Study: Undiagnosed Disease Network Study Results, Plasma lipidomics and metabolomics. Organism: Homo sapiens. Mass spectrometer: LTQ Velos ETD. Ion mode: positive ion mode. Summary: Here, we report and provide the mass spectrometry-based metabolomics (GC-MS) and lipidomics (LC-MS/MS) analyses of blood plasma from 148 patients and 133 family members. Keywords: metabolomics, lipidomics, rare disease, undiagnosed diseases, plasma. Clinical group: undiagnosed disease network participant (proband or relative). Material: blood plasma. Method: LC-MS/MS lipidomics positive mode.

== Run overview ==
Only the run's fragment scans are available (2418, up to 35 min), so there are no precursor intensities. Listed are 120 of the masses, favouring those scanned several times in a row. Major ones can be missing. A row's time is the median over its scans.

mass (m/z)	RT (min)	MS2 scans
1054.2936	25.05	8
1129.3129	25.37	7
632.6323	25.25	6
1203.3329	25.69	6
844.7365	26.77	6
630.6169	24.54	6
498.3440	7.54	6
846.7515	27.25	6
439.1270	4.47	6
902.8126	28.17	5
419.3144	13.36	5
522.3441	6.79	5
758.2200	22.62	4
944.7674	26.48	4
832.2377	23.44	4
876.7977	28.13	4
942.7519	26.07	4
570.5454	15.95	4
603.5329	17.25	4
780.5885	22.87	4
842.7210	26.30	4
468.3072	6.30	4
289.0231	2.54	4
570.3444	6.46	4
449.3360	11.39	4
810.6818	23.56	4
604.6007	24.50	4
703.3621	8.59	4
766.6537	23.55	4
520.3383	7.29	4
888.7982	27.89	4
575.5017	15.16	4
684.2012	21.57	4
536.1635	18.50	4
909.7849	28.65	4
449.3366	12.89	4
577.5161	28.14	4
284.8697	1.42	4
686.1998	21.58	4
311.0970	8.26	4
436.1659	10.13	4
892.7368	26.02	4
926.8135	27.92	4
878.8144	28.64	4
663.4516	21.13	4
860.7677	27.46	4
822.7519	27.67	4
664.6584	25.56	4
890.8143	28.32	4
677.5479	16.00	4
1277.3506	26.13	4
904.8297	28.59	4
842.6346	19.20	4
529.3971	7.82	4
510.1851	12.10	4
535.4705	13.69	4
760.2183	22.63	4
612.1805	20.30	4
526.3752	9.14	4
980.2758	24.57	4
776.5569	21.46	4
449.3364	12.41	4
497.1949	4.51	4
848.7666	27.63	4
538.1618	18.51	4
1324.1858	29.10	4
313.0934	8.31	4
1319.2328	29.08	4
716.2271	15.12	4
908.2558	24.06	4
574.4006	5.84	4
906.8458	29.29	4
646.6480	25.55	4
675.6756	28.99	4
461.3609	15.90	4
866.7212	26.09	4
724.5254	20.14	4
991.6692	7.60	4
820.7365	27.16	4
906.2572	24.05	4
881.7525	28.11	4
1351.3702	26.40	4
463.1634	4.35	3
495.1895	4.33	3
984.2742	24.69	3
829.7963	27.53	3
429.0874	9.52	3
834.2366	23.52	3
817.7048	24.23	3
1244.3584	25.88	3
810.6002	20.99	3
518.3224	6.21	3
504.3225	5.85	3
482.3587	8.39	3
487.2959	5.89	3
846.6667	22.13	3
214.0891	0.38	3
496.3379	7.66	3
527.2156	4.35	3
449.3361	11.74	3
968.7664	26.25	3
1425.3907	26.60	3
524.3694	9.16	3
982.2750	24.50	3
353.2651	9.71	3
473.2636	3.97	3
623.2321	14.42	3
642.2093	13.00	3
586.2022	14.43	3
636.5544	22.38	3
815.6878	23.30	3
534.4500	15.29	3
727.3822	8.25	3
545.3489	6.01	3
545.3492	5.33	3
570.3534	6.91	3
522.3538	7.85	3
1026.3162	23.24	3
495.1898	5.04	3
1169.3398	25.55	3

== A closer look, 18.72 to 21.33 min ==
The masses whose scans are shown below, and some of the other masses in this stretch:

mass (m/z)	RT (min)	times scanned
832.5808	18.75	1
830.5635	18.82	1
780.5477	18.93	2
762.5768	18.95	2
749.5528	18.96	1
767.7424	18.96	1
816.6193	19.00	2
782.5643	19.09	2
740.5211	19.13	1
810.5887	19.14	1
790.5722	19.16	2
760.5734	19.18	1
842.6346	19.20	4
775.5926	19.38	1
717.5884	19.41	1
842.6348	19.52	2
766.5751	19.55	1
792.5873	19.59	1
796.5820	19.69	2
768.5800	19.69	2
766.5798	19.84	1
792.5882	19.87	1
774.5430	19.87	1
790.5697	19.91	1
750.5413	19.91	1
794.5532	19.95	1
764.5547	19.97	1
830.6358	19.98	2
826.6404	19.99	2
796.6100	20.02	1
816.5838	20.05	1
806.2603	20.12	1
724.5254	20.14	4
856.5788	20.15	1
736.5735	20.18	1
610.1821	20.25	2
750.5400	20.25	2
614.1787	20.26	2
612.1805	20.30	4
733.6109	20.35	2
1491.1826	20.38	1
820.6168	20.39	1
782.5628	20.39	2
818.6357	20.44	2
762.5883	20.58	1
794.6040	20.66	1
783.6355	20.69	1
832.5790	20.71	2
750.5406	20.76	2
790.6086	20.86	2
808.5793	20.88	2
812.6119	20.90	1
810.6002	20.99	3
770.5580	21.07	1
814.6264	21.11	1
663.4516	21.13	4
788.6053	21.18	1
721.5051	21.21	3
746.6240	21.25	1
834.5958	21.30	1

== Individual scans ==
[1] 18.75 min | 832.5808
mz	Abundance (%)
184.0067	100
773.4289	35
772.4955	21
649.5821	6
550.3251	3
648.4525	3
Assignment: Best ion formula, uncertain: C48H83NO8P+. A better scan would help confirm this. Confidence 0.75.

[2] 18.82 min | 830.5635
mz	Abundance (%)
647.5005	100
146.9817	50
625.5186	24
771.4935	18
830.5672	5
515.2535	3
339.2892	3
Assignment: Ion C46H82NNaO8P+, likely [M+Na]+ of C46H82NO8P; structure open. Confidence 0.78. Likely class: Glycerophospholipids.
Annotated peaks:
- 830.5672 precursor
- 771.4935 C43H73NaO8P+
- 625.5186 C41H69O4+
- 146.9817 C2H5NaO4P+

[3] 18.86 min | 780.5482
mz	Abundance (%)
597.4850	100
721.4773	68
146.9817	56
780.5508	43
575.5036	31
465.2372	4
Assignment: Ion C42H80NNaO8P+, likely [M+Na]+ of C42H80NO8P; structure open. Confidence 0.83. Likely class: Glycerophospholipids.
Annotated peaks:
- 780.5508 precursor
- 721.4773 C39H71NaO8P+
- 575.5036 C37H67O4+
- 146.9817 C2H5NaO4P+

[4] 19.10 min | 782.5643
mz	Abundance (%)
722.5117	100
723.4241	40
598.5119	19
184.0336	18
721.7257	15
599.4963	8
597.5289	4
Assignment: Likely the lipid PC 36:4 (C44H80NO8P, [M+H]+). A better scan would help confirm this. Confidence 0.72.
Annotated peaks:
- 722.5117 C41H73NO7P+

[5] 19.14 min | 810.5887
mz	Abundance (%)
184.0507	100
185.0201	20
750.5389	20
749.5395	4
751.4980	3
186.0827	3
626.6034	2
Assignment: Best ion formula, uncertain: C46H83NO8P+. The selected precursor is its M+2 isotope peak. Confidence 0.72.

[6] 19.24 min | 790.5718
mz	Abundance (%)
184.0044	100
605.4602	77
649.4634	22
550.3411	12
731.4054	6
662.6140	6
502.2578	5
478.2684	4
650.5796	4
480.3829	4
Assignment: Best ion formula, uncertain: C46H81NO7P+. A better scan would help confirm this.

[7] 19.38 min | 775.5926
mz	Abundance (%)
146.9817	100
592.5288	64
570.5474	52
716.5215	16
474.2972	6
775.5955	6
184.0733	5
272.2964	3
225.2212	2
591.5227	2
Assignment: Best ion formula, uncertain: C42H84N2O8P+. A better scan would help confirm this. Confidence 0.80.
Annotated peaks:
- 775.5955 precursor
- 716.5215 C39H75NO8P+
- 592.5288 C37H70NO4+
- 474.2972 C24H45NO6P+
- 184.0733 C5H15NO4P+

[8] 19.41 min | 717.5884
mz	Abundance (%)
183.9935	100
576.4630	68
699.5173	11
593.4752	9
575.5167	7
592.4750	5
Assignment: Ion formula C40H82N2O6P+; adduct and structure open. A better scan would help confirm this.

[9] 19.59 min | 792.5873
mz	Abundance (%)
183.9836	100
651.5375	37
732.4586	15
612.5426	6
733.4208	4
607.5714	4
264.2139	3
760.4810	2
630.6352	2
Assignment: Ion formula C46H83NO7P+; adduct and structure open. A better scan would help confirm this. Some main peaks are unassigned, so the spectrum may be mixed.

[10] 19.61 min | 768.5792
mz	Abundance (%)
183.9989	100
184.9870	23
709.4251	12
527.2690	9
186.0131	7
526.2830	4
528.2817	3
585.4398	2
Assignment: Best ion formula, uncertain: C44H81NO7P+. The selected precursor is its M+2 isotope peak.

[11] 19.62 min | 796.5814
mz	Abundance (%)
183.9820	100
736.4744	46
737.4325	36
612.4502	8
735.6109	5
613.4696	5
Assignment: Best ion formula, uncertain: C45H83NO8P+. A better scan would help confirm this. Some main peaks are unassigned, so the spectrum may be mixed.

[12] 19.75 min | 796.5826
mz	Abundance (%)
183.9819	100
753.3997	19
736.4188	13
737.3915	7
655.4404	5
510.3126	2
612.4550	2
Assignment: Ion formula C45H83NO8P+; adduct and structure open. Some main peaks are unassigned, so the spectrum may be mixed.

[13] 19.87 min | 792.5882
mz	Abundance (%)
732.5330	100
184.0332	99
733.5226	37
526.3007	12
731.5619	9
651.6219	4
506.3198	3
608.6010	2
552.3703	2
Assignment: Tentatively the lipid PC 38:4 (C46H84NO8P, [M+H-H2O]+).

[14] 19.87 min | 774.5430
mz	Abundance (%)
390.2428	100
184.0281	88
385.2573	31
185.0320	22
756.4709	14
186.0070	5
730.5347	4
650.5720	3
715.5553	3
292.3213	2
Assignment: Ion formula C45H77NO7P+; adduct and structure open. Confidence 0.93. Likely class: Glycerophospholipids. A better scan would help confirm this.
Annotated peaks:
- 390.2428 C26H32NO2+
- 184.0281 C8H9O3P+•

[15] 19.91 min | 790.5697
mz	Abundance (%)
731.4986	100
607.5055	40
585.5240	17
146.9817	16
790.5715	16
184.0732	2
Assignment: Ion C44H82NNaO7P+, likely [M+Na]+ of C44H82NO7P; structure open. Confidence 0.77. Likely class: Glycerophospholipids.
Annotated peaks:
- 790.5715 precursor
- 731.4986 C41H73NaO7P+
- 585.5240 C39H69O3+
- 146.9817 C2H5NaO4P+

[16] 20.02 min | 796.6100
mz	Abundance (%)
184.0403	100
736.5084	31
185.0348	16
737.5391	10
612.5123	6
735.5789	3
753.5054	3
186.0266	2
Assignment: Best ion formula, uncertain: C46H85NO7P+. The selected precursor is its M+2 isotope peak.

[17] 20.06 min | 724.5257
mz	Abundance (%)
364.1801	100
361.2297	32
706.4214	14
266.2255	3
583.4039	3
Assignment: Best ion formula, uncertain: C41H75NO7P+. Confidence 0.80. Likely class: Glycerophospholipids. A better scan would help confirm this.

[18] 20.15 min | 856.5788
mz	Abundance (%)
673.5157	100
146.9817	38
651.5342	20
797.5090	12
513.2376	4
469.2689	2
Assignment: Tentatively the lipid PC 40:6 (C48H84NO8P, [M+Na]+). Confidence 0.61.
Annotated peaks:
- 797.5090 C45H75NaO8P+
- 651.5342 C43H71O4+
- 513.2376 C27H39NaO6P+
- 146.9817 C2H5NaO4P+

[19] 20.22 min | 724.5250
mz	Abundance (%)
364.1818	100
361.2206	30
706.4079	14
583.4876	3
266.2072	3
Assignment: Best ion formula, uncertain: C41H75NO7P+. Confidence 0.82. Likely class: Glycerophospholipids. A better scan would help confirm this.

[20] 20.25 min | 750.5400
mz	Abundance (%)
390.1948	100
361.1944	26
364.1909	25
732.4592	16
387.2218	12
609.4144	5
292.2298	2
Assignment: Best ion formula, uncertain: C43H77NO7P+. A better scan would help confirm this. Confidence 0.80.
Annotated peaks:
- 390.1948 C22H31O4P+•
- 364.1909 C23H26NO3+
- 361.1944 C28H25+

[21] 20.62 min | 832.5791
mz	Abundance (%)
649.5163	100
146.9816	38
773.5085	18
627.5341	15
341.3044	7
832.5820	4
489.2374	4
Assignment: Tentatively the lipid PC 38:4 (C46H84NO8P, [M+Na]+). Confidence 0.50.
Annotated peaks:
- 832.5820 precursor
- 773.5085 C43H75NaO8P+
- 627.5341 C41H71O4+
- 489.2374 C25H39NaO6P+
- 341.3044 C21H41O3+
- 146.9816 C2H5NaO4P+

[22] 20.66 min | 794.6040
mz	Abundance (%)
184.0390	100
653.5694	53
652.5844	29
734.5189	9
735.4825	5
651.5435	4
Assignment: Likely the lipid PC O-38:5 (C46H84NO7P, [M+H]+). Confidence 0.81.
Annotated peaks:
- 184.0390 C11H6NO2+

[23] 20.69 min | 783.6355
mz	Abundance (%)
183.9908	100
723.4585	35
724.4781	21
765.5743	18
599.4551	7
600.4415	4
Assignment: Ion C45H88N2O6P+, likely [M+H]+ of C45H87N2O6P; structure open. Confidence 0.88. Likely class: Sphingolipids. A better scan would help confirm this.
Annotated peaks:
- 599.4551 C33H64N2O5P+
- 183.9908 C7H5O4P+•

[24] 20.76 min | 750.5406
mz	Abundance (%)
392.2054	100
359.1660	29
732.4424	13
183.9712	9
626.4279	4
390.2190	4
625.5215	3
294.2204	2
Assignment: Best ion formula, uncertain: C43H77NO7P+.

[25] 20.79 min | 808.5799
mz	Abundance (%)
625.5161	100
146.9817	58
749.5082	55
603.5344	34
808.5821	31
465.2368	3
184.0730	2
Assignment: Best ion formula, uncertain: C44H84NNaO8P+. Confidence 0.64. Likely class: Glycerophospholipids.
Annotated peaks:
- 808.5821 precursor
- 749.5082 C41H75NaO8P+
- 603.5344 C39H71O4+
- 146.9817 C2H5NaO4P+

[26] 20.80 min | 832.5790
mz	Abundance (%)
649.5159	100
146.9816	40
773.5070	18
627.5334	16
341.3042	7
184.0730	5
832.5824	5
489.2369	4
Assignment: Tentatively the lipid PC 38:4 (C46H84NO8P, [M+Na]+). Confidence 0.50.
Annotated peaks:
- 832.5824 precursor
- 773.5070 C43H75NaO8P+
- 341.3042 C21H41O3+
- 146.9816 C2H5NaO4P+

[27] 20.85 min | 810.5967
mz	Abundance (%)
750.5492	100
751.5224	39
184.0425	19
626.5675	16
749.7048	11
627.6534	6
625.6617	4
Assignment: Best ion formula, uncertain: C46H85NO8P+. A better scan would help confirm this.

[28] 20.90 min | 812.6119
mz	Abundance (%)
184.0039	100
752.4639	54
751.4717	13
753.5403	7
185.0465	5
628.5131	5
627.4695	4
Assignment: Best ion formula, uncertain: C46H87NO8P+. A better scan would help confirm this.

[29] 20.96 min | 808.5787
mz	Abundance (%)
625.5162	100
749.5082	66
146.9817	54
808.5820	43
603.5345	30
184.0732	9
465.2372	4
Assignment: Best ion formula, uncertain: C44H84NNaO8P+. Confidence 0.64. Likely class: Glycerophospholipids.
Annotated peaks:
- 808.5820 precursor
- 749.5082 C41H75NaO8P+
- 603.5345 C39H71O4+
- 146.9817 C2H5NaO4P+

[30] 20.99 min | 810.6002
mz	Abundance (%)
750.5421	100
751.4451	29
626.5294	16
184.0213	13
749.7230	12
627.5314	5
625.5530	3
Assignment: Tentatively the lipid PC 38:4 (C46H84NO8P, [M+H]+). Confidence 0.62.
Annotated peaks:
- 750.5421 C43H77NO7P+
- 626.5294 C44H68NO+

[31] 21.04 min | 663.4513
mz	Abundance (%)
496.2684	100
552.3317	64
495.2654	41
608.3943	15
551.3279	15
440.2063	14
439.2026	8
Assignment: Likely Tris(2,4-di-tert-butylphenyl)phosphate, CC(C)(C)c1ccc(OP(=O)(Oc2ccc(C(C)(C)C)cc2C(C)(C)C)Oc2ccc(C(C)(C)C)cc2C(C)(C)C)c(C(C)(C)C)c1 (C42H63O4P, [M+H]+).

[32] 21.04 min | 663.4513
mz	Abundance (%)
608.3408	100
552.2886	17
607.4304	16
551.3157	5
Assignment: Ion formula C42H64O4P+; adduct and structure open. A better scan would help confirm this. Some main peaks are unassigned, so the spectrum may be mixed.

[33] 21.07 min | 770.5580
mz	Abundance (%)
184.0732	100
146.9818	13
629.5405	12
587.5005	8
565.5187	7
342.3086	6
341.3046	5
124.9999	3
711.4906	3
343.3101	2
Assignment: Best ion formula, uncertain: C43H79NO8P+. The selected precursor is its M+2 isotope peak. Confidence 0.63.

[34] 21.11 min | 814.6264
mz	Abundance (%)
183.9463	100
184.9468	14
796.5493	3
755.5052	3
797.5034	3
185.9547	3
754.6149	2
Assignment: Best ion formula, uncertain: C46H89NO8P+. A better scan would help confirm this. Some main peaks are unassigned, so the spectrum may be mixed.

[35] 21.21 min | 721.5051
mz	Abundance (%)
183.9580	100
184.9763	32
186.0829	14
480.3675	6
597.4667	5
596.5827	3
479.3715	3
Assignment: Best ion formula, uncertain: C38H73O12+. A better scan would help confirm this. Some main peaks are unassigned, so the spectrum may be mixed.

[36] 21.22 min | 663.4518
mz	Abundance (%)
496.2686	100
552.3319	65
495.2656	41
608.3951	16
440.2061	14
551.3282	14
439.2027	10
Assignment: Likely Tris(2,4-di-tert-butylphenyl)phosphate, CC(C)(C)c1ccc(OP(=O)(Oc2ccc(C(C)(C)C)cc2C(C)(C)C)Oc2ccc(C(C)(C)C)cc2C(C)(C)C)c(C(C)(C)C)c1 (C42H63O4P, [M+H]+).

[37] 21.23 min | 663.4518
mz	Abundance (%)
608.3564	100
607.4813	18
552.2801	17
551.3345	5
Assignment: Ion formula C42H64O4P+; adduct and structure open. A better scan would help confirm this. Some main peaks are unassigned, so the spectrum may be mixed.

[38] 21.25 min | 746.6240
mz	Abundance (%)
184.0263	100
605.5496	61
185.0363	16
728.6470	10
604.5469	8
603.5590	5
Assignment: Best ion formula, uncertain: C42H86N2O6P+. The selected precursor is its M+1 isotope peak.

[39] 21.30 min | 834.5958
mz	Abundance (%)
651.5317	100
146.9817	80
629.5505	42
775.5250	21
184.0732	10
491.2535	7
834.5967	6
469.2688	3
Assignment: Best ion formula, uncertain: C46H86NNaO8P+. Confidence 0.59. Likely class: Glycerophospholipids.
Annotated peaks:
- 834.5967 precursor
- 775.5250 C43H77NaO8P+
- 629.5505 C41H73O4+
- 491.2535 C25H41NaO6P+
- 146.9817 C2H5NaO4P+

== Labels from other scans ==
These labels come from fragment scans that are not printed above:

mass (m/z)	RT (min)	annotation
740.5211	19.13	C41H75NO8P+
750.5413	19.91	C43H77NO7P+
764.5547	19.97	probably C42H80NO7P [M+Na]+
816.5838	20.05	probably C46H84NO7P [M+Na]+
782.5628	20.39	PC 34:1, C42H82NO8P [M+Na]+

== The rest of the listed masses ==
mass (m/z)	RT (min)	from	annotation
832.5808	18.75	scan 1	tentatively C48H83NO8P+
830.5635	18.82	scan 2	probably C46H82NO8P [M+Na]+
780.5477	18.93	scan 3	probably C42H80NO8P [M+Na]+
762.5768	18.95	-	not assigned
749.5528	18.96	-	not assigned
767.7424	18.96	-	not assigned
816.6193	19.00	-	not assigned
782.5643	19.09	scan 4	likely PC 36:4, C44H80NO8P [M+H]+
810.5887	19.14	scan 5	perhaps an isotope peak of C46H83NO8P+
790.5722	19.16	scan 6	tentatively C46H81NO7P+
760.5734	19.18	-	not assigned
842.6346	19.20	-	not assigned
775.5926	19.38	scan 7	tentatively C42H84N2O8P+
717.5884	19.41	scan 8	probably C40H82N2O6P+
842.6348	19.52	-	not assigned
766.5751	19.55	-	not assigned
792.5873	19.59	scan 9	probably C46H83NO7P+ (the spectrum may be mixed)
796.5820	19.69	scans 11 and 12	tentatively C45H83NO8P+ (the spectrum may be mixed)
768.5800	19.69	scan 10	perhaps an isotope peak of C44H81NO7P+
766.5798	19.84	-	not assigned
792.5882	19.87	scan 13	tentatively PC 38:4, C46H84NO8P [M+H-H2O]+
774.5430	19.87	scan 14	probably C45H77NO7P+
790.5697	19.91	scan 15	probably C44H82NO7P [M+Na]+
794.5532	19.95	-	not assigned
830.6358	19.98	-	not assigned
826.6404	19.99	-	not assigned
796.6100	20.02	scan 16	perhaps an isotope peak of C46H85NO7P+
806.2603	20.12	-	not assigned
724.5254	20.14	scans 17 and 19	tentatively C41H75NO7P+
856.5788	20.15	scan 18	tentatively PC 40:6, C48H84NO8P [M+Na]+
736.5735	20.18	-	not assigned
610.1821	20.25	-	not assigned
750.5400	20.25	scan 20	tentatively C43H77NO7P+
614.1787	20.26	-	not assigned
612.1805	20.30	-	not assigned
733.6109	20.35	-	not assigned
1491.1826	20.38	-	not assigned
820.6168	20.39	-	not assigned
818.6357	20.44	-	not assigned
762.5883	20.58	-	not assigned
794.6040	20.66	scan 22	likely PC O-38:5, C46H84NO7P [M+H]+
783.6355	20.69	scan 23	probably C45H87N2O6P [M+H]+
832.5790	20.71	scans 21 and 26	tentatively PC 38:4, C46H84NO8P [M+Na]+
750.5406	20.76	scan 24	tentatively C43H77NO7P+
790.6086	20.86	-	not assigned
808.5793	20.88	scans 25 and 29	tentatively C44H84NNaO8P+
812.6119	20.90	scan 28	tentatively C46H87NO8P+
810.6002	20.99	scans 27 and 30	tentatively PC 38:4, C46H84NO8P [M+H]+
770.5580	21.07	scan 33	perhaps an isotope peak of C43H79NO8P+
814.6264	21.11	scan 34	tentatively C46H89NO8P+ (the spectrum may be mixed)
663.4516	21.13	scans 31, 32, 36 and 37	likely Tris(2,4-di-tert-butylphenyl)phosphate, C42H63O4P [M+H]+, usually a lab contaminant
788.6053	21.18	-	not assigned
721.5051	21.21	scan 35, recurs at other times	tentatively C38H73O12+ (the spectrum may be mixed) (perhaps background, or a peak's tail)
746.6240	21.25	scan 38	perhaps an isotope peak of C42H86N2O6P+
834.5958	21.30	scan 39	tentatively C46H86NNaO8P+